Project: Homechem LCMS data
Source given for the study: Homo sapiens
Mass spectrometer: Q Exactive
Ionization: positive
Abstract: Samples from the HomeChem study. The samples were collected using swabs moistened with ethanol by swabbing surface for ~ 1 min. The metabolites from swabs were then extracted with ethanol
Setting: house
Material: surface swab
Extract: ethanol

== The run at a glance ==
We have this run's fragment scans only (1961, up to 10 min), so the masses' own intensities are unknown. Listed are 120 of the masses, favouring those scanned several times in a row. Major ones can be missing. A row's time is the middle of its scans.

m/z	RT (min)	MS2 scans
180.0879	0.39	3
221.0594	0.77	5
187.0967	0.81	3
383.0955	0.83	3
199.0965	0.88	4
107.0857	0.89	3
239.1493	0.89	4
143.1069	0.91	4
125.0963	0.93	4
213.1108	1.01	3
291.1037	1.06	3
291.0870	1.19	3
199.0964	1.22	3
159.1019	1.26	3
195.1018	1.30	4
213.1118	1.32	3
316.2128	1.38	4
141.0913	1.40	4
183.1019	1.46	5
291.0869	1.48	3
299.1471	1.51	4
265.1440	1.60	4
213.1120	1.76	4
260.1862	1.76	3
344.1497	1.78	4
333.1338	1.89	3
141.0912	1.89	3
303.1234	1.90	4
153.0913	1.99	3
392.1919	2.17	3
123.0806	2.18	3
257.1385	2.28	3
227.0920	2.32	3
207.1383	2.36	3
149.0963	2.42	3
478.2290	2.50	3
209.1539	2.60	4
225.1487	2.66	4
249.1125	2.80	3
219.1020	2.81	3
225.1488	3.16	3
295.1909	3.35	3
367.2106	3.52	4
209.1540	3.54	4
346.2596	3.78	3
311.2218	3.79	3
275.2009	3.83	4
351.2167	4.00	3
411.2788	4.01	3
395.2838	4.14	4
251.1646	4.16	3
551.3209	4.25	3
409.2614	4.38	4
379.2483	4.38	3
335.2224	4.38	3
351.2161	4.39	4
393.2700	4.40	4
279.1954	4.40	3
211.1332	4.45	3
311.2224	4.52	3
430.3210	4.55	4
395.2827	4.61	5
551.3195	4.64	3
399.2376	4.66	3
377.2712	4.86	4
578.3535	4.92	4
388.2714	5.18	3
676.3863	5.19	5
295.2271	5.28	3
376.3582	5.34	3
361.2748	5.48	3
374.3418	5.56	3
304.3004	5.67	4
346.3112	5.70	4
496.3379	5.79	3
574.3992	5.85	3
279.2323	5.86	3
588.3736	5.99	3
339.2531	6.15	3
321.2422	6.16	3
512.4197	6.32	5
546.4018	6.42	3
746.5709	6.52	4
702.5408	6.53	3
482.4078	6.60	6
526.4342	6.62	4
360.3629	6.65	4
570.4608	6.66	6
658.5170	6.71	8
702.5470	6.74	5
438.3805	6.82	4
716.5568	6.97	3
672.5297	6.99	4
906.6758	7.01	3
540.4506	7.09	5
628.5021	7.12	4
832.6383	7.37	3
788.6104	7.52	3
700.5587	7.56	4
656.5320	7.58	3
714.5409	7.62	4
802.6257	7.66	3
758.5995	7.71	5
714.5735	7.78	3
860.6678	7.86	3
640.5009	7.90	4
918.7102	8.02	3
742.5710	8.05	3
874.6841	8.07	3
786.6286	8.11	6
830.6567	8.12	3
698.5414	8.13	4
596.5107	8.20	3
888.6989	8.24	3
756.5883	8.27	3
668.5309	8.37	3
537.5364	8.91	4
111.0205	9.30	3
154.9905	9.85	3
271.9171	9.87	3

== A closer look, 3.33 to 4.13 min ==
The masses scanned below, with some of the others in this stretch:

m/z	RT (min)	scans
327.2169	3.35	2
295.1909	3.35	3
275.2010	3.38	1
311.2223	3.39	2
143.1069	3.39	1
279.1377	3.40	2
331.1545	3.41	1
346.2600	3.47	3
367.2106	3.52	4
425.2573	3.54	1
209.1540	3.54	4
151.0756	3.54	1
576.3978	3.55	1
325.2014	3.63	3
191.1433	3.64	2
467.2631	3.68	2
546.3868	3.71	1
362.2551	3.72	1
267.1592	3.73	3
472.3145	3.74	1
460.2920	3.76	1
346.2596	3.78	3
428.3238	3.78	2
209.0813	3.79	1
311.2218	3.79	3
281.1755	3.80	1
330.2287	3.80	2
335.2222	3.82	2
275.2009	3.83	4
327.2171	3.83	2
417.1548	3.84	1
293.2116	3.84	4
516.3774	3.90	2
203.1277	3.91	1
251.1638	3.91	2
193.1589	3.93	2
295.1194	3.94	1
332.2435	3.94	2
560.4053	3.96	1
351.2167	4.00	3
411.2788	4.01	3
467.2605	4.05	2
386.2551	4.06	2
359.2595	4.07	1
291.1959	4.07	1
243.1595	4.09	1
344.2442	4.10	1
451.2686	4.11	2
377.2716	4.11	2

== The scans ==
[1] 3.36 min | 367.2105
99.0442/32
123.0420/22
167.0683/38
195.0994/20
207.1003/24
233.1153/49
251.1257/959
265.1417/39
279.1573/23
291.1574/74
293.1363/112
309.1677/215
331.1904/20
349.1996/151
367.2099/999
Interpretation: Ion C18H32NaO6+, likely [M+Na]+ of C18H32O6; structure open. (p = 0.88).
Peak assignments:
m/z 367.2099 precursor
m/z 349.1996 C18H30NaO5+
m/z 309.1677 C15H26NaO5+
m/z 293.1363 C14H22NaO5+
m/z 291.1574 C15H24NaO4+
m/z 265.1417 C13H22NaO4+
m/z 251.1257 C12H20NaO4+
m/z 233.1153 C12H18NaO3+

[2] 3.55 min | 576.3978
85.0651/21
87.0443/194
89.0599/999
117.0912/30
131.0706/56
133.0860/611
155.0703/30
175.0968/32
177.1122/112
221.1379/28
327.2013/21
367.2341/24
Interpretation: Ion C26H58NO12+, likely [M+NH4]+ of C26H54O12; structure open. (p = 0.93).
Ranked candidates for C26H54O12 [M+NH4]+:
COCCOCCOCCOCCOCCOCCOCCOCCOCCOCCOCCOC(C)C 0.21
CCCOCCOCCOCCOCCOCCOCCOCCOCCOCCOCCOCCOC 0.09
CCCOCCOCCOCCOCC(COCCOCCOCCOC)OCCOCCOCCOC 0.04
something else 0.66
Peak assignments:
m/z 177.1122 C8H17O4+
m/z 133.0860 C6H13O3+
m/z 131.0706 C6H11O3+
m/z 89.0599 C4H9O2+
m/z 87.0443 C4H7O2+

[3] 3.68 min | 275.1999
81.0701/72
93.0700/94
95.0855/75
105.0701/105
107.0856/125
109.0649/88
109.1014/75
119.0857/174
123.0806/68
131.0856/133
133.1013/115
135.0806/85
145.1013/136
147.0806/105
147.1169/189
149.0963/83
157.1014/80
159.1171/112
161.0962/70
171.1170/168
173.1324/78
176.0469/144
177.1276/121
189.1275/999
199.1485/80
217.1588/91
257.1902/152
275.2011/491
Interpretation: Ion formula C18H27O2+; adduct and structure open. (p = 1.00).
Peak assignments:
m/z 275.2011 precursor
m/z 257.1902 C18H25O+
m/z 217.1588 C15H21O+
m/z 199.1485 C15H19+
m/z 189.1275 C13H17O+
m/z 177.1276 C12H17O+
m/z 173.1324 C13H17+
m/z 171.1170 C13H15+
m/z 161.0962 C11H13O+
m/z 159.1171 C12H15+
m/z 157.1014 C12H13+
m/z 149.0963 C10H13O+
m/z 147.1169 C11H15+
m/z 147.0806 C10H11O+
m/z 145.1013 C11H13+
m/z 135.0806 C9H11O+
m/z 133.1013 C10H13+
m/z 131.0856 C10H11+
m/z 123.0806 C8H11O+
m/z 119.0857 C9H11+
m/z 109.1014 C8H13+
m/z 109.0649 C7H9O+
m/z 107.0856 C8H11+
m/z 105.0701 C8H9+
m/z 95.0855 C7H11+
m/z 93.0700 C7H9+
m/z 81.0701 C6H9+

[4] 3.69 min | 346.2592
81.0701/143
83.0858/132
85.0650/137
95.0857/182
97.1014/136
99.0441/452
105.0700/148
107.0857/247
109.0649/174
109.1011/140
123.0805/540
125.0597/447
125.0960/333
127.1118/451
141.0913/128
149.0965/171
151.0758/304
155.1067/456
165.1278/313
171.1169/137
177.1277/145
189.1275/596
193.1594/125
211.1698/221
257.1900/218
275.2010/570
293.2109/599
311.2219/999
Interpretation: Best ion formula, uncertain: C18H36NO5+. (p = 0.81).
Peak assignments:
m/z 311.2219 C18H31O4+
m/z 293.2109 C18H29O3+
m/z 275.2010 C18H27O2+
m/z 257.1900 C18H25O+
m/z 211.1698 C13H23O2+
m/z 189.1275 C13H17O+
m/z 177.1277 C12H17O+
m/z 171.1169 C13H15+
m/z 165.1278 C11H17O+
m/z 155.1067 C9H15O2+
m/z 151.0758 C9H11O2+
m/z 149.0965 C10H13O+
m/z 141.0913 C8H13O2+
m/z 127.1118 C8H15O+
m/z 125.0960 C8H13O+
m/z 125.0597 C7H9O2+
m/z 123.0805 C8H11O+
m/z 109.1011 C8H13+
m/z 109.0649 C7H9O+
m/z 107.0857 C8H11+
m/z 105.0700 C8H9+
m/z 99.0441 C5H7O2+
m/z 97.1014 C7H13+
m/z 95.0857 C7H11+
m/z 85.0650 C5H9O+
m/z 83.0858 C6H11+
m/z 81.0701 C6H9+

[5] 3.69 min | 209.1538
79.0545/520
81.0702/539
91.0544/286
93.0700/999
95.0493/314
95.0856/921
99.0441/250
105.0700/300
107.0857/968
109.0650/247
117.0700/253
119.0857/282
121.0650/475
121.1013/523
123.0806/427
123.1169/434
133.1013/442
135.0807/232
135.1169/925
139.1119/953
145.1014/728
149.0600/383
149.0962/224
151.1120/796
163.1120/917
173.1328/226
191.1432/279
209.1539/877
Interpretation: Ion formula C13H21O2+; adduct and structure open. (p = 1.00).
Peak assignments:
m/z 209.1539 precursor
m/z 191.1432 C13H19O+
m/z 173.1328 C13H17+
m/z 163.1120 C11H15O+
m/z 151.1120 C10H15O+
m/z 149.0962 C10H13O+
m/z 145.1014 C11H13+
m/z 139.1119 C9H15O+
m/z 135.1169 C10H15+
m/z 135.0807 C9H11O+
m/z 133.1013 C10H13+
m/z 123.1169 C9H15+
m/z 123.0806 C8H11O+
m/z 121.1013 C9H13+
m/z 121.0650 C8H9O+
m/z 119.0857 C9H11+
m/z 109.0650 C7H9O+
m/z 107.0857 C8H11+
m/z 105.0700 C8H9+
m/z 99.0441 C5H7O2+
m/z 95.0856 C7H11+
m/z 95.0493 C6H7O+
m/z 93.0700 C7H9+
m/z 91.0544 C7H7+
m/z 81.0702 C6H9+
m/z 79.0545 C6H7+

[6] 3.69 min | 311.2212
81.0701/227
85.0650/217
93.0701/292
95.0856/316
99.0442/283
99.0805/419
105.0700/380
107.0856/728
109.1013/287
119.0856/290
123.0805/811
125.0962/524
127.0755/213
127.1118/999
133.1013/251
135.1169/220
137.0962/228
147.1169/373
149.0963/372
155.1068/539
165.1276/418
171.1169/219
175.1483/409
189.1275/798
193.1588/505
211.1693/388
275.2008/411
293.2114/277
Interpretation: Ion formula C18H31O4+; adduct and structure open. (p = 1.00).
Peak assignments:
m/z 293.2114 C18H29O3+
m/z 275.2008 C18H27O2+
m/z 211.1693 C13H23O2+
m/z 193.1588 C13H21O+
m/z 175.1483 C13H19+
m/z 171.1169 C13H15+
m/z 165.1276 C11H17O+
m/z 155.1068 C9H15O2+
m/z 149.0963 C10H13O+
m/z 147.1169 C11H15+
m/z 137.0962 C9H13O+
m/z 135.1169 C10H15+
m/z 133.1013 C10H13+
m/z 127.1118 C8H15O+
m/z 127.0755 C7H11O2+
m/z 125.0962 C8H13O+
m/z 123.0805 C8H11O+
m/z 119.0856 C9H11+
m/z 109.1013 C8H13+
m/z 107.0856 C8H11+
m/z 105.0700 C8H9+
m/z 99.0805 C6H11O+
m/z 99.0442 C5H7O2+
m/z 95.0856 C7H11+
m/z 93.0701 C7H9+
m/z 85.0650 C5H9O+
m/z 81.0701 C6H9+

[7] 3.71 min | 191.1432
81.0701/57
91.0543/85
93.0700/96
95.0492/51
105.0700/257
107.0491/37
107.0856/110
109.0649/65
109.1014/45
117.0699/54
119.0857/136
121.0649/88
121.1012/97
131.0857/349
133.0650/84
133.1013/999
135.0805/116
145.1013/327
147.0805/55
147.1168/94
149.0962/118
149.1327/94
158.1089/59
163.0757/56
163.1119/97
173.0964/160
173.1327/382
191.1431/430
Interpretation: Ion formula C13H19O+; adduct and structure open. (p = 1.00).
Peak assignments:
m/z 191.1431 precursor
m/z 173.1327 C13H17+
m/z 163.1119 C11H15O+
m/z 149.1327 C11H17+
m/z 149.0962 C10H13O+
m/z 147.1168 C11H15+
m/z 147.0805 C10H11O+
m/z 145.1013 C11H13+
m/z 135.0805 C9H11O+
m/z 133.1013 C10H13+
m/z 133.0650 C9H9O+
m/z 131.0857 C10H11+
m/z 121.1012 C9H13+
m/z 121.0649 C8H9O+
m/z 119.0857 C9H11+
m/z 117.0699 C9H9+
m/z 109.1014 C8H13+
m/z 109.0649 C7H9O+
m/z 107.0856 C8H11+
m/z 105.0700 C8H9+
m/z 95.0492 C6H7O+
m/z 93.0700 C7H9+
m/z 91.0543 C7H7+
m/z 81.0701 C6H9+

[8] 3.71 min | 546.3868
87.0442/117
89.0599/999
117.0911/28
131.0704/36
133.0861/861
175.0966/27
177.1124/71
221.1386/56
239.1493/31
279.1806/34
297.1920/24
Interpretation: Ion C25H56NO11+, likely [M+NH4]+ of C25H52O11; structure open. (p = 0.96). Likely class: Organooxygen compounds.
Ranked candidates for C25H52O11 [M+NH4]+:
CC(CO)OCC(C)OCC(C)OCC(C)OCC(C)OCCOCCOCCOCCOCCO (in silico) 0.11
CC(O)COC(C)COC(C)COC(C)COC(C)COCCOCCOCCOCCOCCO (in silico) 0.05
something else 0.84
Peak assignments:
m/z 221.1386 C10H21O5+
m/z 177.1124 C8H17O4+
m/z 133.0861 C6H13O3+
m/z 89.0599 C4H9O2+
m/z 87.0442 C4H7O2+

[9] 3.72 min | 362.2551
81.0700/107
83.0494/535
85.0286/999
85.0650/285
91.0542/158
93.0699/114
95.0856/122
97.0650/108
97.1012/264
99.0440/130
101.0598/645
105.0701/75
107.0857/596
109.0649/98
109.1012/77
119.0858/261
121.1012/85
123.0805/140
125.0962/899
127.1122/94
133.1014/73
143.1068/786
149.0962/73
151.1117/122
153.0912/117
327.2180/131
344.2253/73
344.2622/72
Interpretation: Ion C18H36NO6+, likely [M+NH4]+ of C18H32O6; structure open. (p = 0.98).
Peak assignments:
m/z 327.2180 C18H31O5+
m/z 153.0912 C9H13O2+
m/z 151.1117 C10H15O+
m/z 149.0962 C10H13O+
m/z 143.1068 C8H15O2+
m/z 133.1014 C10H13+
m/z 127.1122 C8H15O+
m/z 125.0962 C8H13O+
m/z 123.0805 C8H11O+
m/z 121.1012 C9H13+
m/z 119.0858 C9H11+
m/z 109.1012 C8H13+
m/z 109.0649 C7H9O+
m/z 107.0857 C8H11+
m/z 105.0701 C8H9+
m/z 101.0598 C5H9O2+
m/z 99.0440 C5H7O2+
m/z 97.1012 C7H13+
m/z 97.0650 C6H9O+
m/z 95.0856 C7H11+
m/z 93.0699 C7H9+
m/z 91.0542 C7H7+
m/z 85.0650 C5H9O+
m/z 85.0286 C4H5O2+
m/z 83.0494 C5H7O+
m/z 81.0700 C6H9+

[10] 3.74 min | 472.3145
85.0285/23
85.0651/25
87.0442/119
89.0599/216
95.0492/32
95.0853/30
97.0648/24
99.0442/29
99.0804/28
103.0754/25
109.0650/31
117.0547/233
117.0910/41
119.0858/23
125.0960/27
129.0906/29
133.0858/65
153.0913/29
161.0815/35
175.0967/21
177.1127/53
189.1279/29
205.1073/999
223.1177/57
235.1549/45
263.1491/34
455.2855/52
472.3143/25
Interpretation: Ion C21H46NO10+, likely [M+NH4]+ of C21H42O10; structure open. (p = 0.97).
Peak assignments:
m/z 472.3143 precursor
m/z 455.2855 C21H43O10+
m/z 235.1549 C11H23O5+
m/z 223.1177 C9H19O6+
m/z 205.1073 C9H17O5+
m/z 177.1127 C8H17O4+
m/z 133.0858 C6H13O3+
m/z 117.0910 C6H13O2+
m/z 117.0547 C5H9O3+
m/z 89.0599 C4H9O2+
m/z 87.0442 C4H7O2+

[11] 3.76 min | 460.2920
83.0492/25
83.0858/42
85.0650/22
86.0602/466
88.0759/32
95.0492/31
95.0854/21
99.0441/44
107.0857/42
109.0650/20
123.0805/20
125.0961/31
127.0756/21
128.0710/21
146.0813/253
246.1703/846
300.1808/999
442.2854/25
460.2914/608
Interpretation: Best ion formula, uncertain: C23H42NO8+. (p = 0.58).
Ranked candidates for C23H41NO8 [M+H]+:
C=CC(=O)OCCCCCCOC(=O)CCN(CCO)CCC(=O)OCCCCCCO (in silico) 0.12
something else 0.88
Peak assignments:
m/z 460.2914 precursor
m/z 300.1808 C15H26NO5+
m/z 246.1703 C12H24NO4+
m/z 146.0813 C6H12NO3+
m/z 107.0857 C8H11+
m/z 99.0441 C5H7O2+
m/z 86.0602 C4H8NO+
m/z 83.0858 C6H11+

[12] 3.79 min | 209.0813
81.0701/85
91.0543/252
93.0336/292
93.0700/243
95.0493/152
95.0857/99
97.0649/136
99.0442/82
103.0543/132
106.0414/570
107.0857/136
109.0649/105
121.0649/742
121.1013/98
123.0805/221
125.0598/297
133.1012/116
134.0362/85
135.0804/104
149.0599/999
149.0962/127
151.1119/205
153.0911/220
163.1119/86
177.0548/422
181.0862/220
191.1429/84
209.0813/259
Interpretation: Ion formula C11H13O4+; adduct and structure open. (p = 1.00).
Peak assignments:
m/z 209.0813 precursor
m/z 181.0862 C10H13O3+
m/z 177.0548 C10H9O3+
m/z 153.0911 C9H13O2+
m/z 149.0599 C9H9O2+
m/z 135.0804 C9H11O+
m/z 125.0598 C7H9O2+
m/z 123.0805 C8H11O+
m/z 121.1013 C9H13+
m/z 121.0649 C8H9O+
m/z 109.0649 C7H9O+
m/z 107.0857 C8H11+
m/z 106.0414 C7H6O+•
m/z 103.0543 C8H7+
m/z 99.0442 C5H7O2+
m/z 97.0649 C6H9O+
m/z 95.0857 C7H11+
m/z 95.0493 C6H7O+
m/z 93.0700 C7H9+
m/z 93.0336 C6H5O+
m/z 91.0543 C7H7+
m/z 81.0701 C6H9+

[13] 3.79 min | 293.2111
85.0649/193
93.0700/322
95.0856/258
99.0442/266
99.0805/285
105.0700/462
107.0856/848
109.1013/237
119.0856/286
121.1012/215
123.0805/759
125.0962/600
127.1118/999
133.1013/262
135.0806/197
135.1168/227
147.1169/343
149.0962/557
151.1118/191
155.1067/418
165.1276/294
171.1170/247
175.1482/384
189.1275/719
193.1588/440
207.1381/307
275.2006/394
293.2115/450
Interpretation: Ion formula C18H29O3+; adduct and structure open. (p = 1.00).
Peak assignments:
m/z 293.2115 precursor
m/z 275.2006 C18H27O2+
m/z 207.1381 C13H19O2+
m/z 193.1588 C13H21O+
m/z 189.1275 C13H17O+
m/z 175.1482 C13H19+
m/z 165.1276 C11H17O+
m/z 155.1067 C9H15O2+
m/z 151.1118 C10H15O+
m/z 149.0962 C10H13O+
m/z 147.1169 C11H15+
m/z 135.1168 C10H15+
m/z 135.0806 C9H11O+
m/z 133.1013 C10H13+
m/z 127.1118 C8H15O+
m/z 125.0962 C8H13O+
m/z 123.0805 C8H11O+
m/z 121.1012 C9H13+
m/z 119.0856 C9H11+
m/z 109.1013 C8H13+
m/z 107.0856 C8H11+
m/z 105.0700 C8H9+
m/z 99.0805 C6H11O+
m/z 99.0442 C5H7O2+
m/z 95.0856 C7H11+
m/z 93.0700 C7H9+
m/z 85.0649 C5H9O+

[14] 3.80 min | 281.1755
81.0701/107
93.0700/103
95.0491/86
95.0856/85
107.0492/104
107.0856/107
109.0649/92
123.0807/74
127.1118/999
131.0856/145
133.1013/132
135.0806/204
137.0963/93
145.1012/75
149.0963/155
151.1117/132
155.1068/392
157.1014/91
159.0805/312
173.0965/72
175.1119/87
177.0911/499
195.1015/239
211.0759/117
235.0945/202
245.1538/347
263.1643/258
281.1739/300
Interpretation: Ion formula C16H25O4+; adduct and structure open. (p = 0.99).
Peak assignments:
m/z 281.1739 precursor
m/z 263.1643 C16H23O3+
m/z 245.1538 C16H21O2+
m/z 195.1015 C11H15O3+
m/z 177.0911 C11H13O2+
m/z 175.1119 C12H15O+
m/z 155.1068 C9H15O2+
m/z 151.1117 C10H15O+
m/z 149.0963 C10H13O+
m/z 145.1012 C11H13+
m/z 137.0963 C9H13O+
m/z 135.0806 C9H11O+
m/z 133.1013 C10H13+
m/z 131.0856 C10H11+
m/z 127.1118 C8H15O+
m/z 123.0807 C8H11O+
m/z 109.0649 C7H9O+
m/z 107.0856 C8H11+
m/z 107.0492 C7H7O+
m/z 95.0856 C7H11+
m/z 95.0491 C6H7O+
m/z 93.0700 C7H9+
m/z 81.0701 C6H9+

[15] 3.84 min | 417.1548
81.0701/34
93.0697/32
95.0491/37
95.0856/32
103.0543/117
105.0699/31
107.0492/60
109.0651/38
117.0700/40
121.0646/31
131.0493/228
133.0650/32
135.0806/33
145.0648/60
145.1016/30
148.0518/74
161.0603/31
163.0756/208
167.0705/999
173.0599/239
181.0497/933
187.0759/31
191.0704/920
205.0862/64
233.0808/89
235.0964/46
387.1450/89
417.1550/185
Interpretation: Ion formula C22H25O8+; adduct and structure open. (p = 0.97). Likely class: Furanoid lignans.
Peak assignments:
m/z 417.1550 precursor
m/z 387.1450 C21H23O7+
m/z 235.0964 C13H15O4+
m/z 233.0808 C13H13O4+
m/z 205.0862 C12H13O3+
m/z 191.0704 C11H11O3+
m/z 181.0497 C9H9O4+
m/z 173.0599 C11H9O2+
m/z 167.0705 C9H11O3+
m/z 163.0756 C10H11O2+
m/z 145.0648 C10H9O+
m/z 131.0493 C9H7O+
m/z 117.0700 C9H9+
m/z 107.0492 C7H7O+
m/z 103.0543 C8H7+

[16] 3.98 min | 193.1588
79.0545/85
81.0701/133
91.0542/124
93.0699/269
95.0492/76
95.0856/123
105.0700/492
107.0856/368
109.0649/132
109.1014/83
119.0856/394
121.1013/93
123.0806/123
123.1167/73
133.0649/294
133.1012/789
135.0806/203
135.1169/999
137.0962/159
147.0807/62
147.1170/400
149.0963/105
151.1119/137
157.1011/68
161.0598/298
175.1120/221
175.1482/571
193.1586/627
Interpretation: Ion formula C13H21O+; adduct and structure open. (p = 1.00).
Ranked candidates:
Ionone, CC(=O)C=CC1C(C)=CCCC1(C)C as [M+H]+ 0.17
C=C1CCC(O)C(C)(C)C1CCC(C)=O as [M+H-H2O]+ 0.08
4-(1-hydroxy-2,6,6-trimethylcyclohex-2-en-1-yl)butan-2-one, CC(=O)CCC1(O)C(C)=CCCC1(C)C as [M+H-H2O]+ 0.04
CC(=O)CCC=C(C)C(O)CC=C(C)C as [M+H-H2O]+ 0.03
something else 0.68
Peak assignments:
m/z 193.1586 precursor
m/z 175.1482 C13H19+
m/z 151.1119 C10H15O+
m/z 149.0963 C10H13O+
m/z 147.1170 C11H15+
m/z 137.0962 C9H13O+
m/z 135.1169 C10H15+
m/z 135.0806 C9H11O+
m/z 133.1012 C10H13+
m/z 123.1167 C9H15+
m/z 123.0806 C8H11O+
m/z 121.1013 C9H13+
m/z 119.0856 C9H11+
m/z 109.1014 C8H13+
m/z 109.0649 C7H9O+
m/z 107.0856 C8H11+
m/z 105.0700 C8H9+
m/z 95.0856 C7H11+
m/z 95.0492 C6H7O+
m/z 93.0699 C7H9+
m/z 91.0542 C7H7+
m/z 81.0701 C6H9+
m/z 79.0545 C6H7+

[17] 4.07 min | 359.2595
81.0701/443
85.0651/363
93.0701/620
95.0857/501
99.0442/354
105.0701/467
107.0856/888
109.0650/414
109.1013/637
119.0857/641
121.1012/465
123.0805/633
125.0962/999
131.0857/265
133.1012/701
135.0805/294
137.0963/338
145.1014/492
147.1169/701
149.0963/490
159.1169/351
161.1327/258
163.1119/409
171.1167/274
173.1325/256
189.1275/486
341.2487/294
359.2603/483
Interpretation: Best ion formula, uncertain: C23H35O3+. (p = 0.78).
Peak assignments:
m/z 359.2603 precursor
m/z 341.2487 C23H33O2+
m/z 189.1275 C13H17O+
m/z 173.1325 C13H17+
m/z 171.1167 C13H15+
m/z 163.1119 C11H15O+
m/z 161.1327 C12H17+
m/z 159.1169 C12H15+
m/z 149.0963 C10H13O+
m/z 147.1169 C11H15+
m/z 145.1014 C11H13+
m/z 137.0963 C9H13O+
m/z 135.0805 C9H11O+
m/z 133.1012 C10H13+
m/z 131.0857 C10H11+
m/z 125.0962 C8H13O+
m/z 123.0805 C8H11O+
m/z 121.1012 C9H13+
m/z 119.0857 C9H11+
m/z 109.1013 C8H13+
m/z 109.0650 C7H9O+
m/z 107.0856 C8H11+
m/z 105.0701 C8H9+
m/z 99.0442 C5H7O2+
m/z 95.0857 C7H11+
m/z 93.0701 C7H9+
m/z 85.0651 C5H9O+
m/z 81.0701 C6H9+

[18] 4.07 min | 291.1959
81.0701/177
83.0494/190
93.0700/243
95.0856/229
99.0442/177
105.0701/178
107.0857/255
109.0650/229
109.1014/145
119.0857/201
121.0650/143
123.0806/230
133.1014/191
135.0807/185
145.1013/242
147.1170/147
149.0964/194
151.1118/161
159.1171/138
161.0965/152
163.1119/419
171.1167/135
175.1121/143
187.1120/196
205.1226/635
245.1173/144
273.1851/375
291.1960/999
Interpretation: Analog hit: 1,7,7-Trimethyl-1,2,3,3a,5a,6,7,8-Octahydrocyclopenta[c]pentalene-4-Carboxylic Acid | CC1CCC2C(C(=O)O)=CC3CC(C)(C)CC132 | [M+H]+ | delta +56.0262 | +C3H4O. That gives C18H26O3 ([M+H]+). The scaffold is a hypothesis.
Peak assignments:
m/z 291.1960 precursor
m/z 273.1851 C18H25O2+
m/z 205.1226 C13H17O2+
m/z 187.1120 C13H15O+
m/z 175.1121 C12H15O+
m/z 171.1167 C13H15+
m/z 163.1119 C11H15O+
m/z 161.0965 C11H13O+
m/z 159.1171 C12H15+
m/z 151.1118 C10H15O+
m/z 149.0964 C10H13O+
m/z 147.1170 C11H15+
m/z 145.1013 C11H13+
m/z 135.0807 C9H11O+
m/z 133.1014 C10H13+
m/z 123.0806 C8H11O+
m/z 121.0650 C8H9O+
m/z 119.0857 C9H11+
m/z 109.1014 C8H13+
m/z 107.0857 C8H11+
m/z 105.0701 C8H9+
m/z 99.0442 C5H7O2+
m/z 95.0856 C7H11+
m/z 93.0700 C7H9+
m/z 81.0701 C6H9+

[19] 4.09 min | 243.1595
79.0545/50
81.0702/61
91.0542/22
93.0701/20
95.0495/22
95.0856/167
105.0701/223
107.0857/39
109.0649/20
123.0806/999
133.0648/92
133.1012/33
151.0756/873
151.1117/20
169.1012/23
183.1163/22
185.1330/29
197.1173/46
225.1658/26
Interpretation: Ion C13H23O4+, likely [M+H]+ of C13H22O4; structure open. (p = 0.91).
Peak assignments:
m/z 197.1173 C11H17O3+
m/z 133.0648 C9H9O+
m/z 123.0806 C8H11O+
m/z 105.0701 C8H9+
m/z 95.0856 C7H11+
m/z 81.0702 C6H9+
m/z 79.0545 C6H7+

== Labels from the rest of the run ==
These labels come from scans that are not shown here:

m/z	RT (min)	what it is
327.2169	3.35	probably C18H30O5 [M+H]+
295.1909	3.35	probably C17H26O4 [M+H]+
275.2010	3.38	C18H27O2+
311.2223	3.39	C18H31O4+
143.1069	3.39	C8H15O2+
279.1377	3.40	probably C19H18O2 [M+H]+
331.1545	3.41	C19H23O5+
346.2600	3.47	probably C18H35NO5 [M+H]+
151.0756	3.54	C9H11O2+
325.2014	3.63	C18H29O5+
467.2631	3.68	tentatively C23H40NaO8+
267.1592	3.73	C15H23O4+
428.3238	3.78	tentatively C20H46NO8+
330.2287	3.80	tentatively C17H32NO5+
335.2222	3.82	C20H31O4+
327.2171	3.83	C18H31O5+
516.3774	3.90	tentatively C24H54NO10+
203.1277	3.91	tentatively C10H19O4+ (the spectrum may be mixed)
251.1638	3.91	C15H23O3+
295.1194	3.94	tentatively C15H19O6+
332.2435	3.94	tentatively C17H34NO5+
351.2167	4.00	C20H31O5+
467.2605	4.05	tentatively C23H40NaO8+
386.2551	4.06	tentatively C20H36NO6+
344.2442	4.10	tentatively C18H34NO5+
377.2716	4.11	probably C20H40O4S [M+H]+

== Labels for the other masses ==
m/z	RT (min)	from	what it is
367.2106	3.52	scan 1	probably C18H32O6 [M+Na]+
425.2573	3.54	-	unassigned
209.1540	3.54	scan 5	C13H21O2+
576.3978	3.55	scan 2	probably C26H54O12 [M+NH4]+, in a PEG-type series, so probably a contaminant
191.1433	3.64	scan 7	C13H19O+
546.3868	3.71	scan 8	probably C25H52O11 [M+NH4]+, in a PEG-type series, so probably a contaminant
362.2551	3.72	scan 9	probably C18H32O6 [M+NH4]+
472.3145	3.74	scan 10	probably C21H42O10 [M+NH4]+
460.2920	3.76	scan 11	tentatively C23H42NO8+
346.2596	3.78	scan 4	tentatively C18H36NO5+
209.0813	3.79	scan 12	C11H13O4+
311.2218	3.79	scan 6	C18H31O4+
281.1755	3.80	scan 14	C16H25O4+
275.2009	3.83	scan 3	C18H27O2+
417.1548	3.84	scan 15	C22H25O8+
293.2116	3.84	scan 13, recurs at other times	C18H29O3+ (perhaps background, or a peak's tail)
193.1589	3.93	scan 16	C13H21O+
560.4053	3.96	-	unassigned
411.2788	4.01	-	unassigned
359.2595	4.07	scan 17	tentatively C23H35O3+
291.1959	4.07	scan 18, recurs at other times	probably C18H26O3 [M+H]+ (perhaps background, or a peak's tail)
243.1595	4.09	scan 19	probably C13H22O4 [M+H]+
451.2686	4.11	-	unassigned